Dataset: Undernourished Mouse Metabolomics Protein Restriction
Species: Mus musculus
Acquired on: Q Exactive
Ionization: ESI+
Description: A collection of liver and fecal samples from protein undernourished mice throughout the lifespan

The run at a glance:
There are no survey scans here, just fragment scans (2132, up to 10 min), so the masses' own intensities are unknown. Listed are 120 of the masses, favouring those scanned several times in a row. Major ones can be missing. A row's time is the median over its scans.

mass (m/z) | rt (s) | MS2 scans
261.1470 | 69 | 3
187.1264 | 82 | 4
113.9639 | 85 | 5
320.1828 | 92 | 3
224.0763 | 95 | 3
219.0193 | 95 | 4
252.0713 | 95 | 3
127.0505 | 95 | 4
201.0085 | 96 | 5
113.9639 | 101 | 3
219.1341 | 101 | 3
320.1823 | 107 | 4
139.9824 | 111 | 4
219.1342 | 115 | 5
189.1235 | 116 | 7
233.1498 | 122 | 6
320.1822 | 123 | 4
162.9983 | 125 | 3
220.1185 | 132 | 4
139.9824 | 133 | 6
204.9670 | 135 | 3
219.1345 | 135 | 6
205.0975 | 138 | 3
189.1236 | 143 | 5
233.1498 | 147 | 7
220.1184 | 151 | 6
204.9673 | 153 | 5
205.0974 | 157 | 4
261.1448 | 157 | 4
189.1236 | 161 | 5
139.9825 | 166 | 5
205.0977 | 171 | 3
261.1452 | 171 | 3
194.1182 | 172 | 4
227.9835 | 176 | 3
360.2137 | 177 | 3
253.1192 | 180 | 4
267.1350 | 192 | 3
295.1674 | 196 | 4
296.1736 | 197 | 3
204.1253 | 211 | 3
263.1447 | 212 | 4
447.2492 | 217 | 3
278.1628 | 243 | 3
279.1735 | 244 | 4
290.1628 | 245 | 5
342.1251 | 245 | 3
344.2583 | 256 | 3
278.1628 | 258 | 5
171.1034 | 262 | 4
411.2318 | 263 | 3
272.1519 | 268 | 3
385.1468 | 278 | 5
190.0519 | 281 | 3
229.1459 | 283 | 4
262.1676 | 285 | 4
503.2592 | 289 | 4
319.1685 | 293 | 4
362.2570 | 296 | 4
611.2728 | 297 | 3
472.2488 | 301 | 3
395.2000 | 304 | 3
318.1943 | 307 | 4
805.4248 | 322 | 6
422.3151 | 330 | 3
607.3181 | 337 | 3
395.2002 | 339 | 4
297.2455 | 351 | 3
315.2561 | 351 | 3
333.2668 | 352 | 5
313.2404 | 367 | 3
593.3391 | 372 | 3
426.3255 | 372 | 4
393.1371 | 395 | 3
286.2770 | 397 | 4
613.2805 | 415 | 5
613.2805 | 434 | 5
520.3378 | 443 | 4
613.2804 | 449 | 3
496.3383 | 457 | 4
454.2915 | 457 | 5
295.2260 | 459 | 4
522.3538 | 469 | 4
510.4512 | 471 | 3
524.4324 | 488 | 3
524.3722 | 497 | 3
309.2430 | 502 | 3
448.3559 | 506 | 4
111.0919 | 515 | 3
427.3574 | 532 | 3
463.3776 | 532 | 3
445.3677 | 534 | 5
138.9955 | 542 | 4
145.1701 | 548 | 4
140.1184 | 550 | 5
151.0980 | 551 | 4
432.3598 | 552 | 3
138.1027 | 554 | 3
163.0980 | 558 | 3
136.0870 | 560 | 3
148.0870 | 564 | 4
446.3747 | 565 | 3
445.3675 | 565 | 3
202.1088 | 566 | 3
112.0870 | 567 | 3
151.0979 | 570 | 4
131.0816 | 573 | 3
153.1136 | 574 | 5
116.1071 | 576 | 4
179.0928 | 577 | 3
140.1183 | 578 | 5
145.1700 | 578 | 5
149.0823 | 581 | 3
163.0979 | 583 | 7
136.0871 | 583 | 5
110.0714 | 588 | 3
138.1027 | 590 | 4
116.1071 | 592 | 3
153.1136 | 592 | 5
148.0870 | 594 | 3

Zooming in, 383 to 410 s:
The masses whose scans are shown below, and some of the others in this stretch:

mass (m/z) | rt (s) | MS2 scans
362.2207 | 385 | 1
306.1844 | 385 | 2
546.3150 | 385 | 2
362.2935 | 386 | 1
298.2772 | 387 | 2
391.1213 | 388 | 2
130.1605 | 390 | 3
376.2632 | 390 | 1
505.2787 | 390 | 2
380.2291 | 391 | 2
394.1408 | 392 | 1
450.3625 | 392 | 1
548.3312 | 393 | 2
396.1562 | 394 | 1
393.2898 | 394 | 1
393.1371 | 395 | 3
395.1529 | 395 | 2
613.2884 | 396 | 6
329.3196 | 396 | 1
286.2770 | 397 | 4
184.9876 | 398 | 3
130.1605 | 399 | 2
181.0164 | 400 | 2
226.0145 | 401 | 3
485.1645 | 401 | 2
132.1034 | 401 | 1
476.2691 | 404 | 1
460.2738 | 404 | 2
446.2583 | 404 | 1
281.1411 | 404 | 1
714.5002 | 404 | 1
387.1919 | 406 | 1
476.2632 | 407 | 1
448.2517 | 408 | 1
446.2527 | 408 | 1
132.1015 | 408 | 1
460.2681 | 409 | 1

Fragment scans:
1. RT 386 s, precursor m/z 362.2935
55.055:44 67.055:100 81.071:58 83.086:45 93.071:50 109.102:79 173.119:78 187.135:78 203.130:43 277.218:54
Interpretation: C19H40NO5+; most likely C19H36O5 as [M+NH4]+. No structure assigned. (p = 0.83). Class: Fatty Acyls. A better scan would help confirm this.
Fragment ions:
m/z 55.055 C4H7+
m/z 67.055 C5H7+
m/z 81.071 C6H9+
m/z 83.086 C6H11+
m/z 93.071 C7H9+
m/z 109.102 C8H13+
m/z 173.119 C9H17O3+
m/z 187.135 C10H19O3+
m/z 203.130 C10H19O4+
m/z 277.218 C18H29O2+

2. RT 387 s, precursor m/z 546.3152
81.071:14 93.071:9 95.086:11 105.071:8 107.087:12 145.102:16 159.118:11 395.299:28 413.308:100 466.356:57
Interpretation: Ion formula C27H48NO8S+; adduct and structure open. A better scan would help confirm this. (p = 0.92).
Fragment ions:
m/z 81.071 C6H9+
m/z 93.071 C7H9+
m/z 95.086 C7H11+
m/z 105.071 C8H9+
m/z 107.087 C8H11+
m/z 145.102 C11H13+
m/z 159.118 C12H15+
m/z 413.308 C24H45O3S+
m/z 466.356 C27H48NO5+

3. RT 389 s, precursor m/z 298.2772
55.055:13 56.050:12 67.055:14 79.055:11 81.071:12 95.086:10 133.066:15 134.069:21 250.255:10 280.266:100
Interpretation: Ion formula probably C18H36NO2+. A better scan would help confirm this. (p = 0.81).
Fragment ions:
m/z 55.055 C4H7+
m/z 56.050 C3H6N+
m/z 67.055 C5H7+
m/z 79.055 C6H7+
m/z 81.071 C6H9+
m/z 95.086 C7H11+
m/z 250.255 C17H32N+
m/z 280.266 C18H34NO+

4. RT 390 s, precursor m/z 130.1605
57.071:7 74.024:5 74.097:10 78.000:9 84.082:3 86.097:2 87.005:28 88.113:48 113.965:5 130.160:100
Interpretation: Ion formula probably C8H20N+. A better scan would help confirm this. (p = 0.89).
Fragment ions:
m/z 57.071 C4H9+
m/z 74.097 C4H12N+
m/z 86.097 C5H12N+
m/z 88.113 C5H14N+
m/z 130.160 precursor

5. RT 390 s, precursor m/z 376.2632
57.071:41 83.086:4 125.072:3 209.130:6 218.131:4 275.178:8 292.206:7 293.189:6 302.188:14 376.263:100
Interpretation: [M+H]+ of C21H33N3O3, probably CC(C)(C)C(=O)Nc1cc(NC(=O)C(C)(C)C)cc(NC(=O)C(C)(C)C)c1. (p = 0.73). Class: Benzene and substituted derivatives.
Structure candidates for C21H33N3O3 [M+H]+, most likely first:
CC(C)(C)C(=O)Nc1cc(NC(=O)C(C)(C)C)cc(NC(=O)C(C)(C)C)c1 73%
something else 27%
Fragment ions:
m/z 57.071 C4H9+ from *C(C)(C)C
m/z 83.086 C6H11+
m/z 125.072 C6H9N2O+
m/z 209.130 C11H17N2O2+
m/z 275.178 C16H23N2O2+ from *c1cc(NC(=O)C(C)(C)C)cc(NC(=O)C(C)(C)C)c1
m/z 302.188 C17H24N3O2+
m/z 376.263 precursor

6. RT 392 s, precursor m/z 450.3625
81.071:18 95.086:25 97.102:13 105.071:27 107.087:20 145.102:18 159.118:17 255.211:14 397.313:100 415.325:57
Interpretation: C27H48NO4+; most likely C27H44O4 as [M+NH4]+. No structure assigned. (p = 0.86). Class: Steroids and steroid derivatives.
Structure candidates for C27H44O4 [M+NH4]+, most likely first:
3beta,7alpha-Dihydroxy-5-cholestenoate, CC(CCCC(C)C1CCC2C3C(O)C=C4CC(O)CCC4(C)C3CCC12C)C(=O)O 17%
CC(CCCC(C)C1CCC2C3=CCC4CC(O)CCC4(C)C3CC(O)C21C)C(=O)O (in silico) 3%
something else 80%
Fragment ions:
m/z 81.071 C6H9+
m/z 95.086 C7H11+
m/z 97.102 C7H13+
m/z 105.071 C8H9+
m/z 107.087 C8H11+
m/z 145.102 C11H13+
m/z 159.118 C12H15+
m/z 397.313 C27H41O2+
m/z 415.325 C27H43O3+

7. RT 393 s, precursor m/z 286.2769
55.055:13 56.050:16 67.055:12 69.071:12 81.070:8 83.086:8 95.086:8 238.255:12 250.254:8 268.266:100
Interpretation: Ion formula probably C17H36NO2+. A better scan would help confirm this. (p = 0.74).
Fragment ions:
m/z 55.055 C4H7+
m/z 56.050 C3H6N+
m/z 67.055 C5H7+
m/z 69.071 C5H9+
m/z 81.070 C6H9+
m/z 83.086 C6H11+
m/z 95.086 C7H11+
m/z 238.255 C16H32N+
m/z 250.254 C17H32N+
m/z 268.266 C17H34NO+

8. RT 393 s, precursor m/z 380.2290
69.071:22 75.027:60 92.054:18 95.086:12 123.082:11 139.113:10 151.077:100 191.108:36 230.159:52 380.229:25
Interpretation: C21H34NO3S+; most likely C21H33NO3S as [M+H]+. No structure assigned. A better scan would help confirm this. (p = 0.91).
Structure candidates for C21H33NO3S [M+H]+, most likely first:
CSCCNC(=O)C(C)CCCC1(C)CCc2cc(O)c(C)c(C)c2O1 (in silico) 19%
something else 81%
Fragment ions:
m/z 69.071 C5H9+
m/z 75.027 C3H7S+
m/z 92.054 C3H10NS+
m/z 95.086 C7H11+
m/z 123.082 C8H11O+
m/z 139.113 C9H15O+
m/z 151.077 C9H11O2+
m/z 230.159 C12H24NOS+
m/z 380.229 precursor

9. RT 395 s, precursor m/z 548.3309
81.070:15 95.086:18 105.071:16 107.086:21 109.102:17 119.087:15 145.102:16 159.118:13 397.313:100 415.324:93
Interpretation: C27H50NO8S+; most likely C27H46O8S as [M+NH4]+. No structure assigned. (p = 0.97). Class: Steroids and steroid derivatives.
Fragment ions:
m/z 81.070 C6H9+
m/z 95.086 C7H11+
m/z 105.071 C8H9+
m/z 107.086 C8H11+
m/z 109.102 C8H13+
m/z 119.087 C9H11+
m/z 145.102 C11H13+
m/z 159.118 C12H15+
m/z 397.313 C24H45O2S+
m/z 415.324 C24H47O3S+

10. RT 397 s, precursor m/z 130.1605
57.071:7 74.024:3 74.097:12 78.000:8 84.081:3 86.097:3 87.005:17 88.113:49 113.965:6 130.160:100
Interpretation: Ion formula probably C8H20N+. A better scan would help confirm this. (p = 0.88).
Fragment ions:
m/z 57.071 C4H9+
m/z 74.097 C4H12N+
m/z 86.097 C5H12N+
m/z 88.113 C5H14N+
m/z 130.160 precursor

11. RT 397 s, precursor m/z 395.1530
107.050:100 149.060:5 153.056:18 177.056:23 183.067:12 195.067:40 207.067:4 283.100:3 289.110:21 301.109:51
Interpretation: Ion formula probably C23H23O6+. A better scan would help confirm this. (p = 0.72).
Fragment ions:
m/z 107.050 C7H7O+
m/z 149.060 C9H9O2+
m/z 153.056 C8H9O3+
m/z 177.056 C10H9O3+
m/z 183.067 C9H11O4+
m/z 195.067 C10H11O4+
m/z 207.067 C11H11O4+
m/z 289.110 C16H17O5+
m/z 301.109 C17H17O5+

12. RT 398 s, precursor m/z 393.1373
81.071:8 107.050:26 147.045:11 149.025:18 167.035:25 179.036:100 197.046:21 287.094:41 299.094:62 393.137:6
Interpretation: C23H21O6+; most likely C23H20O6 as [M+H]+. No structure assigned. A better scan would help confirm this. (p = 0.83).
Structure candidates for C23H20O6 [M+H]+, most likely first:
COc1cc(O)c(Cc2ccccc2O)c(O)c1C(=O)C=Cc1ccc(O)cc1 12%
something else 88%
Fragment ions:
m/z 81.071 C6H9+
m/z 107.050 C7H7O+
m/z 147.045 C9H7O2+
m/z 149.025 C8H5O3+
m/z 167.035 C8H7O4+
m/z 179.036 C9H7O4+
m/z 197.046 C9H9O5+
m/z 287.094 C16H15O5+
m/z 299.094 C17H15O5+
m/z 393.137 precursor

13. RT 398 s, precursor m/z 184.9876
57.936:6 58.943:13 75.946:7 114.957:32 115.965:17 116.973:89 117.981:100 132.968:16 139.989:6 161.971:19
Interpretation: Reads as inorganic or metal-containing ion. (p = 0.80)

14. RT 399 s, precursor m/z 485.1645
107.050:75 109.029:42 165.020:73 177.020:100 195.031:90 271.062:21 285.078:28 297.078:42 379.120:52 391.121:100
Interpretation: C29H25O7+; most likely C29H24O7 as [M+H]+. No structure assigned. A better scan would help confirm this. (p = 0.87).
Fragment ions:
m/z 107.050 C7H7O+
m/z 109.029 C6H5O2+
m/z 165.020 C8H5O4+
m/z 177.020 C9H5O4+
m/z 195.031 C9H7O5+
m/z 271.062 C15H11O5+
m/z 285.078 C16H13O5+
m/z 297.078 C17H13O5+
m/z 379.120 C22H19O6+
m/z 391.121 C23H19O6+

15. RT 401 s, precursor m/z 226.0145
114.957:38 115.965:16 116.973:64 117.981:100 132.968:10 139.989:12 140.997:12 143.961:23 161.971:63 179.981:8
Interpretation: Reads as inorganic or metal-containing ion. (p = 0.80)

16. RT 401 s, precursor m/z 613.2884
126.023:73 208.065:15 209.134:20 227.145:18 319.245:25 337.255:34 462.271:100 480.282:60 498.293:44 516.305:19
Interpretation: Tentatively 3-Sulfocholyltaurine, CC(CCC(=O)NCCS(=O)(=O)O)C1CCC2C3C(O)CC4CC(OS(=O)(=O)O)CCC4(C)C3CC(O)C12C or a related isomer (C26H45NO10S2, [M+NH4]+). (p = 0.52). Class: Steroids and steroid derivatives.
Structure candidates for C26H45NO10S2 [M+NH4]+, most likely first:
3-Sulfocholyltaurine, CC(CCC(=O)NCCS(=O)(=O)O)C1CCC2C3C(O)CC4CC(OS(=O)(=O)O)CCC4(C)C3CC(O)C12C 26%
CC(CCC(=O)NCCS(=O)(=O)O)C1CCC2C3C(OS(=O)(=O)O)CC4CC(O)CCC4(C)C3CC(O)C12C 16%
something else 58%
Fragment ions:
m/z 126.023 C2H8NO3S+
m/z 208.065 C7H14NO4S+
m/z 498.293 C23H48NO6S2+

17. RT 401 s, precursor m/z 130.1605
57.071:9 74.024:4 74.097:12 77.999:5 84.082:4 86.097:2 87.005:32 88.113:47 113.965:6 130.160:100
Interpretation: Ion formula probably C8H20N+. A better scan would help confirm this. (p = 0.79).
Fragment ions:
m/z 57.071 C4H9+
m/z 74.097 C4H12N+
m/z 86.097 C5H12N+
m/z 88.113 C5H14N+
m/z 130.160 precursor

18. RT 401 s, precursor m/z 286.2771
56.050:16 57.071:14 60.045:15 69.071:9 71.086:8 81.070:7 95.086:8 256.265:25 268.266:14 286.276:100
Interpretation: C17H36NO2+; most likely C17H35NO2 as [M+H]+. No structure assigned. A better scan would help confirm this. (p = 0.74).
Fragment ions:
m/z 56.050 C3H6N+
m/z 57.071 C4H9+
m/z 60.045 C2H6NO+
m/z 69.071 C5H9+
m/z 71.086 C5H11+
m/z 81.070 C6H9+
m/z 95.086 C7H11+
m/z 256.265 C16H34NO+
m/z 268.266 C17H34NO+
m/z 286.276 precursor

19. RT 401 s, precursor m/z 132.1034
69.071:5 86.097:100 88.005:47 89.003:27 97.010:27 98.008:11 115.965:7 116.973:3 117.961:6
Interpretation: Ion formula probably C6H14NO2+. A better scan would help confirm this. Some main peaks are unassigned, so the spectrum may be mixed.

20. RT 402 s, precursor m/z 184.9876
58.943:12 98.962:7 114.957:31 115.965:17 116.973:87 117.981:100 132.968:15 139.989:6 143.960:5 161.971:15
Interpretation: Reads as inorganic or metal-containing ion. (p = 0.80)

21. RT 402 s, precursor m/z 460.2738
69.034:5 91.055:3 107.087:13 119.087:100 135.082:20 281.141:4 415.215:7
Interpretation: Ion formula probably C26H38NO6+. A better scan would help confirm this. (p = 0.63).
Fragment ions:
m/z 69.034 C4H5O+
m/z 107.087 C8H11+
m/z 119.087 C9H11+
m/z 135.082 C9H11O+
m/z 415.215 C24H31O6+

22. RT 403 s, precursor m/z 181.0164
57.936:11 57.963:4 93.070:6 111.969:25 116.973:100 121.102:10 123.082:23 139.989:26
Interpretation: Reads as inorganic or metal-containing ion. (p = 0.80)

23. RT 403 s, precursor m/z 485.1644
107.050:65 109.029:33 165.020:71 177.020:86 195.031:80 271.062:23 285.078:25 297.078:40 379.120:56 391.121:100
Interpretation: C29H25O7+; most likely C29H24O7 as [M+H]+. No structure assigned. A better scan would help confirm this. (p = 0.88).
Fragment ions:
m/z 107.050 C7H7O+
m/z 109.029 C6H5O2+
m/z 165.020 C8H5O4+
m/z 177.020 C9H5O4+
m/z 195.031 C9H7O5+
m/z 271.062 C15H11O5+
m/z 285.078 C16H13O5+
m/z 297.078 C17H13O5+
m/z 379.120 C22H19O6+
m/z 391.121 C23H19O6+

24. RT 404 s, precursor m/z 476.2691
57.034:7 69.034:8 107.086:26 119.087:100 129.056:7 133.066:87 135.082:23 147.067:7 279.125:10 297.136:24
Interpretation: Ion formula probably C26H38NO7+. A better scan would help confirm this. (p = 0.69).
Fragment ions:
m/z 57.034 C3H5O+
m/z 69.034 C4H5O+
m/z 107.086 C8H11+
m/z 119.087 C9H11+
m/z 129.056 C6H9O3+
m/z 133.066 C9H9O+
m/z 135.082 C9H11O+
m/z 147.067 C6H11O4+
m/z 279.125 C15H19O5+
m/z 297.136 C15H21O6+

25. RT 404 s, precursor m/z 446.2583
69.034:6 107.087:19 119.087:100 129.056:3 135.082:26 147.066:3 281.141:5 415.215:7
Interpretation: C25H36NO6+; most likely C25H32O6 as [M+NH4]+. No structure assigned. A better scan would help confirm this. (p = 0.73).
Structure candidates for C25H32O6 [M+NH4]+, most likely first:
Cc1ccc(C2OC(C(O)CO)C3OC(c4ccc(C)c(C)c4)OC(C)C3O2)cc1C 11%
Cc1ccc(C2OC3COC(c4ccc(C(C)C)cc4)OC3C(C(O)CO)O2)cc1C 7%
Cc1ccc(C2OCC3OC(c4ccc(C(C)C)cc4)OC(C(O)CO)C3O2)cc1C 4%
something else 78%
Fragment ions:
m/z 69.034 C4H5O+
m/z 107.087 C8H11+
m/z 119.087 C9H11+
m/z 135.082 C9H11O+
m/z 415.215 C24H31O6+

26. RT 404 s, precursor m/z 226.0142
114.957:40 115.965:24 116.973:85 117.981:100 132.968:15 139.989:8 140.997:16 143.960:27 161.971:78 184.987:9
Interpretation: Reads as inorganic or metal-containing ion. (p = 0.80)

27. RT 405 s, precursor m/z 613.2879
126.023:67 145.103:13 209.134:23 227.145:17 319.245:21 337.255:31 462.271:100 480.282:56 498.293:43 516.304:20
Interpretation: Tentatively 3-Sulfocholyltaurine, CC(CCC(=O)NCCS(=O)(=O)O)C1CCC2C3C(O)CC4CC(OS(=O)(=O)O)CCC4(C)C3CC(O)C12C or a related isomer (C26H45NO10S2, [M+NH4]+). (p = 0.52). Class: Steroids and steroid derivatives.
Structure candidates for C26H45NO10S2 [M+NH4]+, most likely first:
3-Sulfocholyltaurine, CC(CCC(=O)NCCS(=O)(=O)O)C1CCC2C3C(O)CC4CC(OS(=O)(=O)O)CCC4(C)C3CC(O)C12C 26%
CC(CCC(=O)NCCS(=O)(=O)O)C1CCC2C3C(OS(=O)(=O)O)CC4CC(O)CCC4(C)C3CC(O)C12C 16%
something else 58%
Fragment ions:
m/z 126.023 C2H8NO3S+
m/z 145.103 C11H13+
m/z 498.293 C23H48NO6S2+

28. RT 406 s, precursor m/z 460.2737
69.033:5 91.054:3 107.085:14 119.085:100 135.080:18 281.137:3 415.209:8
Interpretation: Ion formula probably C26H38NO6+. A better scan would help confirm this. (p = 0.63).
Fragment ions:
m/z 69.033 C4H5O+
m/z 107.085 C8H11+
m/z 119.085 C9H11+
m/z 135.080 C9H11O+
m/z 415.209 C24H31O6+

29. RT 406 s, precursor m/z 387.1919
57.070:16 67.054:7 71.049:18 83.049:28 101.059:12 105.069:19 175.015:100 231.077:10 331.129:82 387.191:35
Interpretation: Ion formula probably C21H27N2O5+. (p = 0.75).
Fragment ions:
m/z 57.070 C4H9+
m/z 67.054 C5H7+
m/z 71.049 C4H7O+
m/z 83.049 C5H7O+
m/z 101.059 C5H9O2+
m/z 105.069 C8H9+
m/z 231.077 C12H11N2O3+
m/z 331.129 C17H19N2O5+
m/z 387.191 precursor

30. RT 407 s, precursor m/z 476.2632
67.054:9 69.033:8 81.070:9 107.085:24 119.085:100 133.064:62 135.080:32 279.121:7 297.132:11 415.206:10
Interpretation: Ion formula probably C26H38NO7+. A better scan would help confirm this. (p = 0.76).
Fragment ions:
m/z 67.054 C5H7+
m/z 69.033 C4H5O+
m/z 81.070 C6H9+
m/z 107.085 C8H11+
m/z 119.085 C9H11+
m/z 133.064 C9H9O+
m/z 135.080 C9H11O+
m/z 279.121 C15H19O5+
m/z 297.132 C15H21O6+

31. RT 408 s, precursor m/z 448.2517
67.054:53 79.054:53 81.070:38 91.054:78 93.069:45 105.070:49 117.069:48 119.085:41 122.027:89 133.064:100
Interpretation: Ion formula probably C25H36NO6+. The selected precursor is its M+2 isotope peak. (p = 0.58)

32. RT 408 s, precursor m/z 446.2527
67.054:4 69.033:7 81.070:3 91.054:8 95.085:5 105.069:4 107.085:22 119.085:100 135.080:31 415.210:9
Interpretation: C25H36NO6+; most likely C25H32O6 as [M+NH4]+. No structure assigned. (p = 0.88).
Structure candidates for C25H32O6 [M+NH4]+, most likely first:
Cc1ccc(C2OC(C(O)CO)C3OC(c4ccc(C)c(C)c4)OC(C)C3O2)cc1C 13%
Cc1ccc(C2OC3COC(c4ccc(C(C)C)cc4)OC3C(C(O)CO)O2)cc1C 9%
Cc1ccc(C2OCC3OC(c4ccc(C(C)C)cc4)OC(C(O)CO)C3O2)cc1C 5%
something else 73%
Fragment ions:
m/z 67.054 C5H7+
m/z 69.033 C4H5O+
m/z 91.054 C7H7+
m/z 95.085 C7H11+
m/z 105.069 C8H9+
m/z 107.085 C8H11+
m/z 119.085 C9H11+
m/z 135.080 C9H11O+
m/z 415.210 C24H31O6+

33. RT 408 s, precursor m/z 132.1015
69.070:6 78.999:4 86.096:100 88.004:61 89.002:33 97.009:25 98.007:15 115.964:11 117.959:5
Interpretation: C6H14NO2+; most likely C6H13NO2 as [M+H]+. No structure assigned. Some main peaks are unassigned, so the spectrum may be mixed.

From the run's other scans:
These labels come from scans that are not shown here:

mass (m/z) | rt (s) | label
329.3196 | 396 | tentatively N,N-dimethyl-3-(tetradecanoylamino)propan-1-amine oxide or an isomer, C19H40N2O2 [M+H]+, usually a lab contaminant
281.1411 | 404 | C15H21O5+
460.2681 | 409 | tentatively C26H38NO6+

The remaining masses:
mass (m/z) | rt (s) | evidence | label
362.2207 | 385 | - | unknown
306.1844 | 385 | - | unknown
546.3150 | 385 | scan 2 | probably C27H48NO8S+
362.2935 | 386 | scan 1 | probably C19H36O5 [M+NH4]+
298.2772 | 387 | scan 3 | tentatively C18H36NO2+
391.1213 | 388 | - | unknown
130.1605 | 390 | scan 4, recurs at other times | tentatively C8H20N+ (perhaps background, or a peak's tail)
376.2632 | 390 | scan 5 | likely CC(C)(C)C(=O)Nc1cc(NC(=O)C(C)(C)C)cc(NC(=O)C(C)(C)C)c1, C21H33N3O3 [M+H]+, usually a lab contaminant
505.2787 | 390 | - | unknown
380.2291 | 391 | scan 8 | probably C21H33NO3S [M+H]+
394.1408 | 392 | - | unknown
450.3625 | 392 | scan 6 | probably C27H44O4 [M+NH4]+
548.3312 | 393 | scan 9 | probably C27H46O8S [M+NH4]+
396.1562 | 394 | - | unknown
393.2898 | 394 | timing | probably [M+NH4]+ of the molecule that gives 376.2632 (C21H33N3O3), usually a lab contaminant
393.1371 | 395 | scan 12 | probably C23H20O6 [M+H]+
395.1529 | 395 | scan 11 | tentatively C23H23O6+
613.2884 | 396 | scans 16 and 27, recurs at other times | tentatively 3-Sulfocholyltaurine or an isomer, C26H45NO10S2 [M+NH4]+ (perhaps background, or a peak's tail)
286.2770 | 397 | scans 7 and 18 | probably C17H35NO2 [M+H]+
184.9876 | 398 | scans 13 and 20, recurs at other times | probably an inorganic or metal-containing ion (perhaps background, or a peak's tail)
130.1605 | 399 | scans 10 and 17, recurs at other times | tentatively C8H20N+ (perhaps background, or a peak's tail)
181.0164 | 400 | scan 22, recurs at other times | probably an inorganic or metal-containing ion (perhaps background, or a peak's tail)
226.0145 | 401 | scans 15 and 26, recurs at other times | probably an inorganic or metal-containing ion (perhaps background, or a peak's tail)
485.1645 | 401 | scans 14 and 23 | probably C29H24O7 [M+H]+
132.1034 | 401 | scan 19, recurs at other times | tentatively C6H14NO2+ (the spectrum may be mixed) (perhaps background, or a peak's tail)
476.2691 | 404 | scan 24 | tentatively C26H38NO7+
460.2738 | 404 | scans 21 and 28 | tentatively C26H38NO6+
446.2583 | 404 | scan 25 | probably C25H32O6 [M+NH4]+
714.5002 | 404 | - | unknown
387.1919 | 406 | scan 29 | tentatively C21H27N2O5+
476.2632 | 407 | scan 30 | tentatively C26H38NO7+
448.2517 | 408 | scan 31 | perhaps an isotope peak of C25H36NO6+
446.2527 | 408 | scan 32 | probably C25H32O6 [M+NH4]+
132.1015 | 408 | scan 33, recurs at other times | probably C6H13NO2 [M+H]+ (the spectrum may be mixed) (perhaps background, or a peak's tail)

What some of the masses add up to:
- At 390 s, 2 masses probably come from one molecule, likely CC(C)(C)C(=O)Nc1cc(NC(=O)C(C)(C)C)cc(NC(=O)C(C)(C)C)c1 (C21H33N3O3), usually a lab contaminant: 376.2632 [M+H]+ and 393.2898 [M+NH4]+.